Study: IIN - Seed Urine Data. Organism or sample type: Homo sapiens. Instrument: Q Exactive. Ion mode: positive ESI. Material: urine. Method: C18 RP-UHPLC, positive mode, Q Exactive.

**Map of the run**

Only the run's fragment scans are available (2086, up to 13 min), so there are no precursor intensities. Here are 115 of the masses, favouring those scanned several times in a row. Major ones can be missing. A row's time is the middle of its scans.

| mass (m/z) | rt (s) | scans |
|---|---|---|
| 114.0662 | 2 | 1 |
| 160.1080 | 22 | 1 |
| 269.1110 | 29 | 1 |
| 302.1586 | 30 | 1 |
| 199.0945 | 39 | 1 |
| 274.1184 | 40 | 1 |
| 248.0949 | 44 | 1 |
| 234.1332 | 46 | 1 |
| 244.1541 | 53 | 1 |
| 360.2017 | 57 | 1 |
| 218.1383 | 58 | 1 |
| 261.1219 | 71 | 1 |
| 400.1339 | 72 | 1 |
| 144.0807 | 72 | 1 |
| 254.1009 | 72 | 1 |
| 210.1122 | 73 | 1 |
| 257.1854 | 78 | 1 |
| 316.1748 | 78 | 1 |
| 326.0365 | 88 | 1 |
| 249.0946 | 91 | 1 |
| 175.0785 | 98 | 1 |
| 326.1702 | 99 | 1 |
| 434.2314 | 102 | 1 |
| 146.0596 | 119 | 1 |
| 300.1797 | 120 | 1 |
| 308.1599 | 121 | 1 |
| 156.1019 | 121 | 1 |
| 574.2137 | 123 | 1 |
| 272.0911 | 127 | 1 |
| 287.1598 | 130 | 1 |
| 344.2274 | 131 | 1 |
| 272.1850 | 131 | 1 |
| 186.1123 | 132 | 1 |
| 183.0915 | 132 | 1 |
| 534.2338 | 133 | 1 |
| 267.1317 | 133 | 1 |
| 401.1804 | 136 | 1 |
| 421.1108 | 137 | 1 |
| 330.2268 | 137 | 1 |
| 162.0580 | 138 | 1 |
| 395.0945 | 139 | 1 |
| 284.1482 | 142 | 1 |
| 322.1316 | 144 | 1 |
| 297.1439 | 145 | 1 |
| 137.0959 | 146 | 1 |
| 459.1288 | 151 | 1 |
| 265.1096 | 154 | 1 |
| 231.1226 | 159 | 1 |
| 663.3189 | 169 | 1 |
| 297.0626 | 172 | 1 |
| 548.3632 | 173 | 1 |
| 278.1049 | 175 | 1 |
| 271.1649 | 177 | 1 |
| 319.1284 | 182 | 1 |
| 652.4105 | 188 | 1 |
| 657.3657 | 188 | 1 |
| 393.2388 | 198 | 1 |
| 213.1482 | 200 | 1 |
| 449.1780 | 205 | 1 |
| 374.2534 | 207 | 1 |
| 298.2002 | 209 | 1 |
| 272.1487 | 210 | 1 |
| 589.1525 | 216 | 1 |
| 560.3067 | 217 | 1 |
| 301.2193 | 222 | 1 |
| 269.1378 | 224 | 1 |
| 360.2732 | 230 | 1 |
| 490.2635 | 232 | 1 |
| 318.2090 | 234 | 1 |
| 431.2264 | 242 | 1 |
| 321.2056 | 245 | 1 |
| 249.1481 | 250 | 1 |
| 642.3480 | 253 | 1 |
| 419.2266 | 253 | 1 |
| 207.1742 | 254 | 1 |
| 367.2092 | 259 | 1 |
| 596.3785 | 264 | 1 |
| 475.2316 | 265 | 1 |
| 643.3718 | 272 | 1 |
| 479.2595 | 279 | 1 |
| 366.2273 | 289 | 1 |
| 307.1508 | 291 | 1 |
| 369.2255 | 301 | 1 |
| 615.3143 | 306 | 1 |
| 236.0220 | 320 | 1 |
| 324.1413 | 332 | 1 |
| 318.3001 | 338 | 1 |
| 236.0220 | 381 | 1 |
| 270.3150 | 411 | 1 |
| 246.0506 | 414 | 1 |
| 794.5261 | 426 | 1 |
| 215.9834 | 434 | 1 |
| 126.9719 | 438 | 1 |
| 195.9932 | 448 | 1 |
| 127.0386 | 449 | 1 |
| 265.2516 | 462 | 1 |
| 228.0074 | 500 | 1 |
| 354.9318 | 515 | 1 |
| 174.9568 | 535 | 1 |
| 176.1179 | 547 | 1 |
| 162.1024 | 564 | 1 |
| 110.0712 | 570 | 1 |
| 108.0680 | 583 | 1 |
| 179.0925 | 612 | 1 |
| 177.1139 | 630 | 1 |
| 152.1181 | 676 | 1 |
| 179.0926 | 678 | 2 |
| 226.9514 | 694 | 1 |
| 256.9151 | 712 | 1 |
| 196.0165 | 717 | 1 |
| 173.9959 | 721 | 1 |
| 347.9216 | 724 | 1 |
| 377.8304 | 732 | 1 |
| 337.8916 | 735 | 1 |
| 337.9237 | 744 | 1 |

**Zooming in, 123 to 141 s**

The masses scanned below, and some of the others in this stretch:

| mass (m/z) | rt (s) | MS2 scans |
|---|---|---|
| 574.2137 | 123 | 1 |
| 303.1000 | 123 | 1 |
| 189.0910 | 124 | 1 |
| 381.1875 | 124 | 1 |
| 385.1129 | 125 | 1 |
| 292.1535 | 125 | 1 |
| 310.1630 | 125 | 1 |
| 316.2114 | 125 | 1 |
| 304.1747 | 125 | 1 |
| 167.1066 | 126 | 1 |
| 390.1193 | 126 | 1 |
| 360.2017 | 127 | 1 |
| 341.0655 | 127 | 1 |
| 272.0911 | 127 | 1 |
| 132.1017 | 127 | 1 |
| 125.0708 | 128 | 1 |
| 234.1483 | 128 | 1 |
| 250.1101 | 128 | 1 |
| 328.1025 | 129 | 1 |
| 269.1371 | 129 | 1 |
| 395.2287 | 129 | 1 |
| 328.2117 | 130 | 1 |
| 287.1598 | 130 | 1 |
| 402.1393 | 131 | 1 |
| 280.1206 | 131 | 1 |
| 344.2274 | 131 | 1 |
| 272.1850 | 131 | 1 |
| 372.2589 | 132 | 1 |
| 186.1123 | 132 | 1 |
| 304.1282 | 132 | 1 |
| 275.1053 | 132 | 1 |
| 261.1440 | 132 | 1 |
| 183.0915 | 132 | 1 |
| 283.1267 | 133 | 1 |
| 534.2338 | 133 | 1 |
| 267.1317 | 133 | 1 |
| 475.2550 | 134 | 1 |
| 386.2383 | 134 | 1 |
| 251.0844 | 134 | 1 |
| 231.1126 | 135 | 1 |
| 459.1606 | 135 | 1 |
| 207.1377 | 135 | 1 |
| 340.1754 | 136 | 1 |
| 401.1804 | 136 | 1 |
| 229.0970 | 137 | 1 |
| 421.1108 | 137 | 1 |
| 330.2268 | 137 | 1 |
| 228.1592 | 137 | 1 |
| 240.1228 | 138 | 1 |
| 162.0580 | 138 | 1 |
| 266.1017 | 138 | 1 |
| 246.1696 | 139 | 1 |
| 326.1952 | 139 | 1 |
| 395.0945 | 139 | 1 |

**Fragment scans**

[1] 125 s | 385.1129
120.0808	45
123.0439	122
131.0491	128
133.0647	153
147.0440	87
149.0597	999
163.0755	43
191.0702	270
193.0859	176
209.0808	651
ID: Composition C17H21O10+; not identified further.
Peaks:
123.0439 C7H7O2+
131.0491 C9H7O+
133.0647 C9H9O+
147.0440 C9H7O2+
149.0597 C9H9O2+
163.0755 C10H11O2+
191.0702 C11H11O3+
193.0859 C11H13O3+
209.0808 C11H13O4+

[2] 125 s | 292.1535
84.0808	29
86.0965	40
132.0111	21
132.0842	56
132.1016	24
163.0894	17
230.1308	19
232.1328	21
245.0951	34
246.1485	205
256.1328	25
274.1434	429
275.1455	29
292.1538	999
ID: C16H22NO4+; most likely C16H21NO4 as [M+H]+. No structure assigned.
Peaks:
84.0808 C5H10N+
86.0965 C5H12N+
132.1016 C6H14NO2+
232.1328 C14H18NO2+ loss of C2H4O2
246.1485 C15H20NO2+ loss of CH2O2
256.1328 C16H18NO2+ loss of 2 H2O
274.1434 C16H20NO3+ loss of H2O
292.1538 C16H22NO4+ precursor
Ranked candidates for C16H21NO4 [M+H]+:
O=C1CC2CC3C(=O)C4(O)N5CCCC13C4(C2)C(O)CC5, p=0.21
O=C1C=C2C(O)(CCCN3CCC4=CCC(O)CC423)CO1, p=0.04
other, p=0.75

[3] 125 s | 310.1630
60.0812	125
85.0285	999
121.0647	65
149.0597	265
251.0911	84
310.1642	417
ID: Composition C16H24NO5+; not identified further. Class: Fatty Acyls.
Peaks:
60.0812 C3H10N+
85.0285 C4H5O2+
121.0647 C8H9O+
149.0597 C9H9O2+
251.0911 C13H15O5+ loss of C3H9N
310.1642 C16H24NO5+ precursor

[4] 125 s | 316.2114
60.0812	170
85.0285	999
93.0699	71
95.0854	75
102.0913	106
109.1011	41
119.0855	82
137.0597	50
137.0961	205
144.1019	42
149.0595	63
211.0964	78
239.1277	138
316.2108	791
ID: CAR 9:1;O, C16H29NO5, [M+H]+; acylcarnitine by its class-specific fragments. The places of the oxygens and of any double bond are not determined.
Peaks:
60.0812 C3H10N+
85.0285 C4H5O2+
93.0699 C7H9+
95.0854 C7H11+
102.0913 C5H12NO+
109.1011 C8H13+
119.0855 C9H11+
137.0597 C8H9O2+
137.0961 C9H13O+
144.1019 C7H14NO2+
149.0595 C9H9O2+
239.1277 C13H19O4+
316.2108 C16H30NO5+ precursor

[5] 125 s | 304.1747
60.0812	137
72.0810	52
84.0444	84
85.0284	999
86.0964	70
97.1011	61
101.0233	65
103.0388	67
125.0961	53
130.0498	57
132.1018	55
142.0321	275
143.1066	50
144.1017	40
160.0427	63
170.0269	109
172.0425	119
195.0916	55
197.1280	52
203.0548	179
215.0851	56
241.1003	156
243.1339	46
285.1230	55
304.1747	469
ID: Level 3: CAR 7:1;O2 | C14H25NO6 | [M+H]+. The places of the oxygens and of any double bond are not determined.
Peaks:
60.0812 C3H10N+
72.0810 C4H10N+
84.0444 C4H6NO+
85.0284 C4H5O2+
86.0964 C5H12N+
97.1011 C7H13+
101.0233 C4H5O3+
103.0388 C4H7O3+
125.0961 C8H13O+
130.0498 C5H8NO3+
132.1018 C6H14NO2+
143.1066 C8H15O2+
144.1017 C7H14NO2+
203.0548 C8H11O6+
304.1747 C14H26NO6+ precursor

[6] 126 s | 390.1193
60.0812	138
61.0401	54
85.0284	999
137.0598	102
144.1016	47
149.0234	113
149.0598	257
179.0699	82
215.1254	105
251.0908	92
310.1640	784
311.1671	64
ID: C16H24NO8S+; most likely C16H23NO8S as [M+H]+. No structure assigned.
Peaks:
60.0812 C3H10N+
85.0284 C4H5O2+
137.0598 C8H9O2+
144.1016 C7H14NO2+
149.0234 C8H5O3+
149.0598 C9H9O2+
179.0699 C10H11O3+
251.0908 C13H15O5+
310.1640 C16H24NO5+ loss of SO3
Ranked candidates for C16H23NO8S [M+H]+:
C[N+](C)(C)CC(CC(=O)[O-])OC(=O)CCc1cccc(OS(=O)(=O)O)c1 (in silico), p=0.16
other, p=0.84

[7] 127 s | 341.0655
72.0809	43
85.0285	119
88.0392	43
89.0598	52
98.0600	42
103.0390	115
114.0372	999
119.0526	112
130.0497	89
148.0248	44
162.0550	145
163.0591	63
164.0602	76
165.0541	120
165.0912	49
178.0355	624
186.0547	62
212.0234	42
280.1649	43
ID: C11H21N2O4S3+; most likely C11H20N2O4S3 as [M+H]+. No structure assigned. Class: Carboxylic acids and derivatives.
Peaks:
72.0809 C4H10N+
85.0285 C4H5O2+
88.0392 C3H6NO2+
89.0598 C4H9O2+
98.0600 C5H8NO+
103.0390 C4H7O3+
114.0372 C5H8NS+
119.0526 C5H11OS+
130.0497 C5H8NO3+
148.0248 C5H10NS2+
162.0550 C9H8NO2+
165.0541 C9H9O3+
165.0912 C10H13O2+
178.0355 C6H12NOS2+
186.0547 C11H8NO2+
212.0234 C6H14NOS3+
Ranked candidates for C11H20N2O4S3 [M+H]+:
Thujan-3-ol, CC(=O)NC(CSC(S)=NCCCC[S+](C)[O-])C(=O)O, p=0.49
other, p=0.51

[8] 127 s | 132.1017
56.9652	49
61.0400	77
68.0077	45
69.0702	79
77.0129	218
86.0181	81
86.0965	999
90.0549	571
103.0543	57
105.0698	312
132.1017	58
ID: C6H14NO2+; most likely C6H13NO2 as [M+H]+. No structure assigned.
Peaks:
69.0702 C5H9+ loss of CH5NO2
86.0965 C5H12N+ loss of CH2O2
90.0549 C3H8NO2+ loss of C3H6
132.1017 C6H14NO2+ precursor
Ranked candidates for C6H13NO2 [M+H]+:
Leucine, CC(C)CC(N)C(=O)O, p=0.32
Isoleucine, CCC(C)C(N)C(=O)O, p=0.05
other, p=0.63

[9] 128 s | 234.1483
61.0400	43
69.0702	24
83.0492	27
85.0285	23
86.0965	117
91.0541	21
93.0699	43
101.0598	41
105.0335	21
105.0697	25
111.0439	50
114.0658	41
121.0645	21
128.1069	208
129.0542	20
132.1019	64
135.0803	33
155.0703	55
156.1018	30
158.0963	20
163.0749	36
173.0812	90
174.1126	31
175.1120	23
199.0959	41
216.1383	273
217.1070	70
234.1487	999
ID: Composition C14H20NO2+; not identified further.
Peaks:
69.0702 C5H9+
83.0492 C5H7O+
85.0285 C4H5O2+
86.0965 C5H12N+
91.0541 C7H7+
93.0699 C7H9+
101.0598 C5H9O2+
105.0335 C7H5O+
105.0697 C8H9+
111.0439 C6H7O2+
121.0645 C8H9O+
128.1069 C7H14NO+
132.1019 C6H14NO2+
135.0803 C9H11O+ loss of C5H9NO
156.1018 C8H14NO2+ loss of C6H6
158.0963 C11H12N+ loss of C3H8O2
163.0749 C10H11O2+ loss of C4H9N
175.1120 C12H15O+ loss of C2H5NO
216.1383 C14H18NO+ loss of H2O
234.1487 C14H20NO2+ precursor

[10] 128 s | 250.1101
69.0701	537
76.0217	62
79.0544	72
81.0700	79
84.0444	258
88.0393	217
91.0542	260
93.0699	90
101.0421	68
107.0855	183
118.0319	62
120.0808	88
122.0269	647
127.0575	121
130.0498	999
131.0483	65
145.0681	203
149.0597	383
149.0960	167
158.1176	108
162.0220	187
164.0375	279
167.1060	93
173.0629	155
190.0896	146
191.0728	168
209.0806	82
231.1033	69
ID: C10H20NO4S+; most likely C10H19NO4S as [M+H]+. No structure assigned. Class: Carboxylic acids and derivatives.
Peaks:
69.0701 C5H9+
76.0217 C2H6NS+
79.0544 C6H7+
81.0700 C6H9+
84.0444 C4H6NO+
88.0393 C3H6NO2+
91.0542 C7H7+
93.0699 C7H9+
101.0421 C5H9S+
107.0855 C8H11+
118.0319 C4H8NOS+
120.0808 C8H10N+
122.0269 C3H8NO2S+
127.0575 C7H11S+
130.0498 C5H8NO3+
131.0483 C9H7O+
145.0681 C7H13OS+
149.0597 C9H9O2+
149.0960 C10H13O+
158.1176 C8H16NO2+ loss of C2H4O2S
162.0220 C5H8NO3S+ loss of C5H12O
164.0375 C5H10NO3S+ loss of C5H10O
167.1060 C10H15O2+
173.0629 C8H13O2S+ loss of C2H7NO2
190.0896 C8H16NO2S+ loss of C2H4O2
191.0728 C8H15O3S+ loss of C2H5NO

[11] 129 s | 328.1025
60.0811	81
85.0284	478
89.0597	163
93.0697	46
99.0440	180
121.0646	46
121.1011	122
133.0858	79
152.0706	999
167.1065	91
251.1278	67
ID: Composition C14H18NO8+; not identified further.
Peaks:
60.0811 C3H10N+
85.0284 C4H5O2+
89.0597 C4H9O2+
93.0697 C7H9+
99.0440 C5H7O2+
121.0646 C8H9O+
121.1011 C9H13+
133.0858 C6H13O3+
152.0706 C8H10NO2+
167.1065 C10H15O2+

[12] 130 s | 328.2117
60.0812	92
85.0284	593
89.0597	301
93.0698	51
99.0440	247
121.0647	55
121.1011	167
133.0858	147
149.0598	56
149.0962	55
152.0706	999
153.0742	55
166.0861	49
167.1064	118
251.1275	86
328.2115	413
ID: CAR 10:2;O, C17H29NO5, [M+H]+; acylcarnitine by its class-specific fragments. The places of the oxygens and of any double bond are not determined.
Peaks:
60.0812 C3H10N+
85.0284 C4H5O2+
93.0698 C7H9+
99.0440 C5H7O2+
121.0647 C8H9O+
121.1011 C9H13+
149.0598 C9H9O2+
149.0962 C10H13O+
152.0706 C8H10NO2+
166.0861 C9H12NO2+
167.1064 C10H15O2+
251.1275 C14H19O4+
328.2115 C17H30NO5+ precursor

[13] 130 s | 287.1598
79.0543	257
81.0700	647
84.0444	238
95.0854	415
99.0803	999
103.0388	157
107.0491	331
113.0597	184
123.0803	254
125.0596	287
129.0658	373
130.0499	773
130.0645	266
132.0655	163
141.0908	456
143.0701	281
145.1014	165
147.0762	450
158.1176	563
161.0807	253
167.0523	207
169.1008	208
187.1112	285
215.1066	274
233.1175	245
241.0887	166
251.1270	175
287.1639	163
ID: C13H23N2O5+; most likely C13H22N2O5 as [M+H]+. No structure assigned.
Peaks:
79.0543 C6H7+
81.0700 C6H9+
84.0444 C4H6NO+
95.0854 C7H11+
99.0803 C6H11O+
103.0388 C4H7O3+
107.0491 C7H7O+
113.0597 C6H9O2+
123.0803 C8H11O+
125.0596 C7H9O2+
129.0658 C5H9N2O2+
130.0499 C5H8NO3+
130.0645 C9H8N+
132.0655 C5H10NO3+
141.0908 C8H13O2+
143.0701 C7H11O3+
145.1014 C11H13+
147.0762 C5H11N2O3+
158.1176 C8H16NO2+
161.0807 C7H13O4+

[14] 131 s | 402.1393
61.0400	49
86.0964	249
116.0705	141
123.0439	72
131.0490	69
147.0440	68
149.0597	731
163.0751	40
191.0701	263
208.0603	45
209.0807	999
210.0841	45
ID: Composition C17H24NO10+; not identified further.
Peaks:
123.0439 C7H7O2+
131.0490 C9H7O+
147.0440 C9H7O2+
149.0597 C9H9O2+
163.0751 C10H11O2+
191.0701 C11H11O3+
208.0603 C10H10NO4+
209.0807 C11H13O4+

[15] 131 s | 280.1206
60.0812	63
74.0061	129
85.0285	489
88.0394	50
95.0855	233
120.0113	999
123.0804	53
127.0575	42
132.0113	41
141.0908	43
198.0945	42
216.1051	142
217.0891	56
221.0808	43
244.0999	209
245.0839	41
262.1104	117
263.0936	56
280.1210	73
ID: C11H22NO5S+; most likely C11H21NO5S as [M+H]+. No structure assigned.
Peaks:
60.0812 C3H10N+
74.0061 C2H4NS+
85.0285 C4H5O2+
88.0394 C3H6NO2+
95.0855 C7H11+
120.0113 C3H6NO2S+
123.0804 C8H11O+
127.0575 C7H11S+
132.0113 C4H6NO2S+
141.0908 C8H13O2+
198.0945 C10H16NOS+
216.1051 C10H18NO2S+ loss of CH2O2 + H2O
217.0891 C10H17O3S+ loss of CH5NO2
244.0999 C11H18NO3S+ loss of 2 H2O
245.0839 C11H17O4S+ loss of H2O + NH3
262.1104 C11H20NO4S+ loss of H2O
263.0936 C11H19O5S+ loss of NH3
280.1210 C11H22NO5S+ precursor
Ranked candidates for C11H21NO5S [M+H]+:
CCCCCC(O)C(SCC(N)C(=O)O)C(=O)O (in silico), p=0.15
other, p=0.85

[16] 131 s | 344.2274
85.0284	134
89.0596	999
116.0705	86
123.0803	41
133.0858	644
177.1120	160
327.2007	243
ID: Best structure, with high confidence: heptaethylene glycol, OCCOCCOCCOCCOCCOCCOCCO (C14H30O8, [M+NH4]+).
Peaks:
85.0284 C4H5O2+
89.0596 C4H9O2+ (*CCOCCO)
123.0803 C8H11O+
133.0858 C6H13O3+ (*CCOCCOCCO)
177.1120 C8H17O4+ (*CCOCCOCCOCCO)
327.2007 C14H31O8+ loss of NH3
Ranked candidates for C14H30O8 [M+NH4]+:
heptaethylene glycol, OCCOCCOCCOCCOCCOCCOCCO, p=0.95
other, p=0.05

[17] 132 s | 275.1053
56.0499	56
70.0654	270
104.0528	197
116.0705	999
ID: C11H19N2O4S+; most likely C11H18N2O4S as [M+H]+. No structure assigned. Class: Carboxylic acids and derivatives.
Peaks:
56.0499 C3H6N+
70.0654 C4H8N+
104.0528 C4H10NS+
116.0705 C5H10NO2+
Ranked candidates for C11H18N2O4S [M+H]+:
CSCCC(NC=O)C(=O)N1CCCC1C(=O)O (in silico), p=0.23
other, p=0.77

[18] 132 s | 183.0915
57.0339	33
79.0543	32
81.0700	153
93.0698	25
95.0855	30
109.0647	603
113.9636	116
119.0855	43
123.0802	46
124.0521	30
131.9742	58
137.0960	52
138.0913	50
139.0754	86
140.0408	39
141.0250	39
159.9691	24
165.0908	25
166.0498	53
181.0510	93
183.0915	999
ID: Fragments with one fitting formula: 119.0855 C9H11+.

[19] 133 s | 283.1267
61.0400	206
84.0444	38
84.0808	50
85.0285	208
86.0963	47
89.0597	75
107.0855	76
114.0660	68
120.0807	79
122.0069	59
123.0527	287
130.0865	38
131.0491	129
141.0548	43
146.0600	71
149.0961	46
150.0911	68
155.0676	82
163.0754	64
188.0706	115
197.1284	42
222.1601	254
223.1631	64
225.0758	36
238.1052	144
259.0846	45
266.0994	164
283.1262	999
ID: C11H20N2NaO5+; most likely C11H20N2O5 as [M+Na]+. No structure assigned.
Peaks:
84.0444 C4H6NO+
84.0808 C5H10N+
85.0285 C4H5O2+
86.0963 C5H12N+
89.0597 C4H9O2+
107.0855 C8H11+
120.0807 C8H10N+
123.0527 C4H8N2NaO+
130.0865 C6H12NO2+
131.0491 C9H7O+
141.0548 C7H9O3+
146.0600 C9H8NO+
149.0961 C10H13O+
150.0911 C9H12NO+
155.0676 C6H12NaO3+
163.0754 C10H11O2+
188.0706 C11H10NO2+
197.1284 C10H17N2O2+ loss of CH3NaO3
238.1052 C10H17NNaO4+ loss of CH3NO
266.0994 C11H17NNaO5+ loss of NH3
283.1262 C11H20N2NaO5+ precursor
Ranked candidates for C11H20N2O5 [M+Na]+:
NC(=O)CCC(NC(=O)CCCCCO)C(=O)O (in silico), p=0.09
5-amino-2-[(2-butoxyacetyl)amino]-5-oxopentanoic acid, CCCCOCC(=O)NC(CCC(N)=O)C(=O)O, p=0.04
other, p=0.87

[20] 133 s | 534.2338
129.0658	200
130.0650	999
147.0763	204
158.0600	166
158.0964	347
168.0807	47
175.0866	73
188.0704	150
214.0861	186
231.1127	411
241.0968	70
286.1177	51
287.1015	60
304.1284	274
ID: C28H32N5O6+; most likely C28H31N5O6 as [M+H]+. No structure assigned.
Peaks:
129.0658 C5H9N2O2+
130.0650 C9H8N+
147.0763 C5H11N2O3+
158.0600 C10H8NO+
158.0964 C11H12N+
168.0807 C12H10N+
175.0866 C10H11N2O+
188.0704 C11H10NO2+
214.0861 C13H12NO2+
231.1127 C13H15N2O2+
241.0968 C14H13N2O2+
286.1177 C15H16N3O3+
304.1284 C15H18N3O4+

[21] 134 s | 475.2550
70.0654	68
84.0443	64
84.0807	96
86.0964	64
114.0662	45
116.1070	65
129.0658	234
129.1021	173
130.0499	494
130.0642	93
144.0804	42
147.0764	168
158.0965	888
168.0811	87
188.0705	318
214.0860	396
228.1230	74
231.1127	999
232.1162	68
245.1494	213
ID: Ranked ion formulas (unconfirmed): C24H35N4O6+ 0.23. Fragments with one fitting formula: 158.0965 C11H12N+, 147.0764 C5H11N2O3+, 130.0499 C5H8NO3+, 129.1021 C6H13N2O+, 129.0658 C5H9N2O2+, 116.1070 C6H14NO+, 86.0964 C5H12N+, 84.0807 C5H10N+, 84.0443 C4H6NO+, 70.0654 C4H8N+.

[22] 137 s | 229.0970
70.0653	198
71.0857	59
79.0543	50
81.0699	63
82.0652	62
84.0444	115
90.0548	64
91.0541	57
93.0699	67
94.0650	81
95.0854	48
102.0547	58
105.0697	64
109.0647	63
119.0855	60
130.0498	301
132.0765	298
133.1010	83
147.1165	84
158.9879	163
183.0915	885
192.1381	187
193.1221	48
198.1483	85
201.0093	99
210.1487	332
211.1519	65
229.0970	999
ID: C13H13N2O2+; most likely C13H12N2O2 as [M+H]+. No structure assigned.

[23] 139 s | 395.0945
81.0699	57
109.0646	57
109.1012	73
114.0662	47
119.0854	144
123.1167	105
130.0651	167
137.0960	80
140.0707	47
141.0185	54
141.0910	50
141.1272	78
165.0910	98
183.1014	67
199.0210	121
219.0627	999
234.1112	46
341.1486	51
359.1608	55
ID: C16H20NaO10+; most likely C16H20O10 as [M+Na]+. No structure assigned. Class: Organooxygen compounds.
Peaks:
81.0699 C6H9+
109.0646 C7H9O+
109.1012 C8H13+
119.0854 C9H11+
123.1167 C9H15+
137.0960 C9H13O+
141.0185 C6H5O4+
141.0910 C8H13O2+
141.1272 C9H17O+
165.0910 C10H13O2+
183.1014 C10H15O3+
199.0210 C6H8NaO6+
219.0627 C10H12NaO4+

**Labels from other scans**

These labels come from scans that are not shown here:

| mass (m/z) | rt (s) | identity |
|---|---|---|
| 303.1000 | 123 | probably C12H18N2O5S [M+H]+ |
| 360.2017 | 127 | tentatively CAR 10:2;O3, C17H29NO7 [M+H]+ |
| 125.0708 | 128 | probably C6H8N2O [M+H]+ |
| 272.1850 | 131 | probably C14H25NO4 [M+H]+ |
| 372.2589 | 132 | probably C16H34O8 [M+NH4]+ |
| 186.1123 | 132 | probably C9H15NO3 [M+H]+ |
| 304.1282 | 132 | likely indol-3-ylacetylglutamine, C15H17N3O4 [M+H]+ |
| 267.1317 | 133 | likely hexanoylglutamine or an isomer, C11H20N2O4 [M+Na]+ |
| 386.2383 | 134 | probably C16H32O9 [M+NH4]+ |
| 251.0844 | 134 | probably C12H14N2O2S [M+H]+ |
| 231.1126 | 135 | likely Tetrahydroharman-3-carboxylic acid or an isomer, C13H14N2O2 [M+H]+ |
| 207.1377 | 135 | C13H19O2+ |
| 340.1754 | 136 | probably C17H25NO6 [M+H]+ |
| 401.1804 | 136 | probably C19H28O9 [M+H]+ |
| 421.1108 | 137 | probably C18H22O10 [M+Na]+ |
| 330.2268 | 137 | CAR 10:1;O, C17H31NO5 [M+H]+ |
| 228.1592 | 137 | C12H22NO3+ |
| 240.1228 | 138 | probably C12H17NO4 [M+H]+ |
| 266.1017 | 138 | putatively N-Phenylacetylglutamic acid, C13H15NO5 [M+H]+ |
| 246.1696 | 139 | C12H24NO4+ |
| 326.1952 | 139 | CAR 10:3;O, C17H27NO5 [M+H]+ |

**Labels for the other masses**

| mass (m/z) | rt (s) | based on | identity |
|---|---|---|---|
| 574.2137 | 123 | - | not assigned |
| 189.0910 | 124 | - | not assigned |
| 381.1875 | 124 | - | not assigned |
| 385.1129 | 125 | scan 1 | C17H21O10+ |
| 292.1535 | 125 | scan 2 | probably C16H21NO4 [M+H]+ |
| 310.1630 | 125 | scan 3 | C16H24NO5+ |
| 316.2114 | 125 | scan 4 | CAR 9:1;O, C16H29NO5 [M+H]+ |
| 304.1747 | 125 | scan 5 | CAR 7:1;O2, C14H25NO6 [M+H]+ |
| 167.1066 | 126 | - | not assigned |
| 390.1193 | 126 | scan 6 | probably C16H23NO8S [M+H]+ |
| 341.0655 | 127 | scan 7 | probably C11H20N2O4S3 [M+H]+ |
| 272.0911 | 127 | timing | probably [M+Na]+ of the molecule that gives 250.1101 (C10H19NO4S) |
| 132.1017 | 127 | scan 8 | probably C6H13NO2 [M+H]+ |
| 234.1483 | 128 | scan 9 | C14H20NO2+ |
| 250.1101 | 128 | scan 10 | probably C10H19NO4S [M+H]+ |
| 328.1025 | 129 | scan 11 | C14H18NO8+ |
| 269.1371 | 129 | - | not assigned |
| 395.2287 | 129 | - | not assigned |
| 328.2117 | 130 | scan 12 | CAR 10:2;O, C17H29NO5 [M+H]+ |
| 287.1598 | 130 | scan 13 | probably C13H22N2O5 [M+H]+ |
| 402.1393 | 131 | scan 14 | C17H24NO10+ |
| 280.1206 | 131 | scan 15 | probably C11H21NO5S [M+H]+ |
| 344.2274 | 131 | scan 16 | heptaethylene glycol, C14H30O8 [M+NH4]+, usually a lab contaminant |
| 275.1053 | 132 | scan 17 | probably C11H18N2O4S [M+H]+ |
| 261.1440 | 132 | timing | probably [M+H]+ of the molecule that gives 283.1267 (C11H20N2O5) |
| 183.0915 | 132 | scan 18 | not assigned |
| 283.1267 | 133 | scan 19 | probably C11H20N2O5 [M+Na]+ |
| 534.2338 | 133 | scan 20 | probably C28H31N5O6 [M+H]+ |
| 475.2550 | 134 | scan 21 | not assigned |
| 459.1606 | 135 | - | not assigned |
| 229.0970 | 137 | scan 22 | probably C13H12N2O2 [M+H]+ |
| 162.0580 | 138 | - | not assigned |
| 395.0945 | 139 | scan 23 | probably C16H20O10 [M+Na]+ |

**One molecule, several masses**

- At 128 s, 2 masses probably come from one molecule, C10H19NO4S: 250.1101 [M+H]+ and 272.0911 [M+Na]+.
- At 133 s, 2 masses probably come from one molecule, C11H20N2O5: 283.1267 [M+Na]+ and 261.1440 [M+H]+.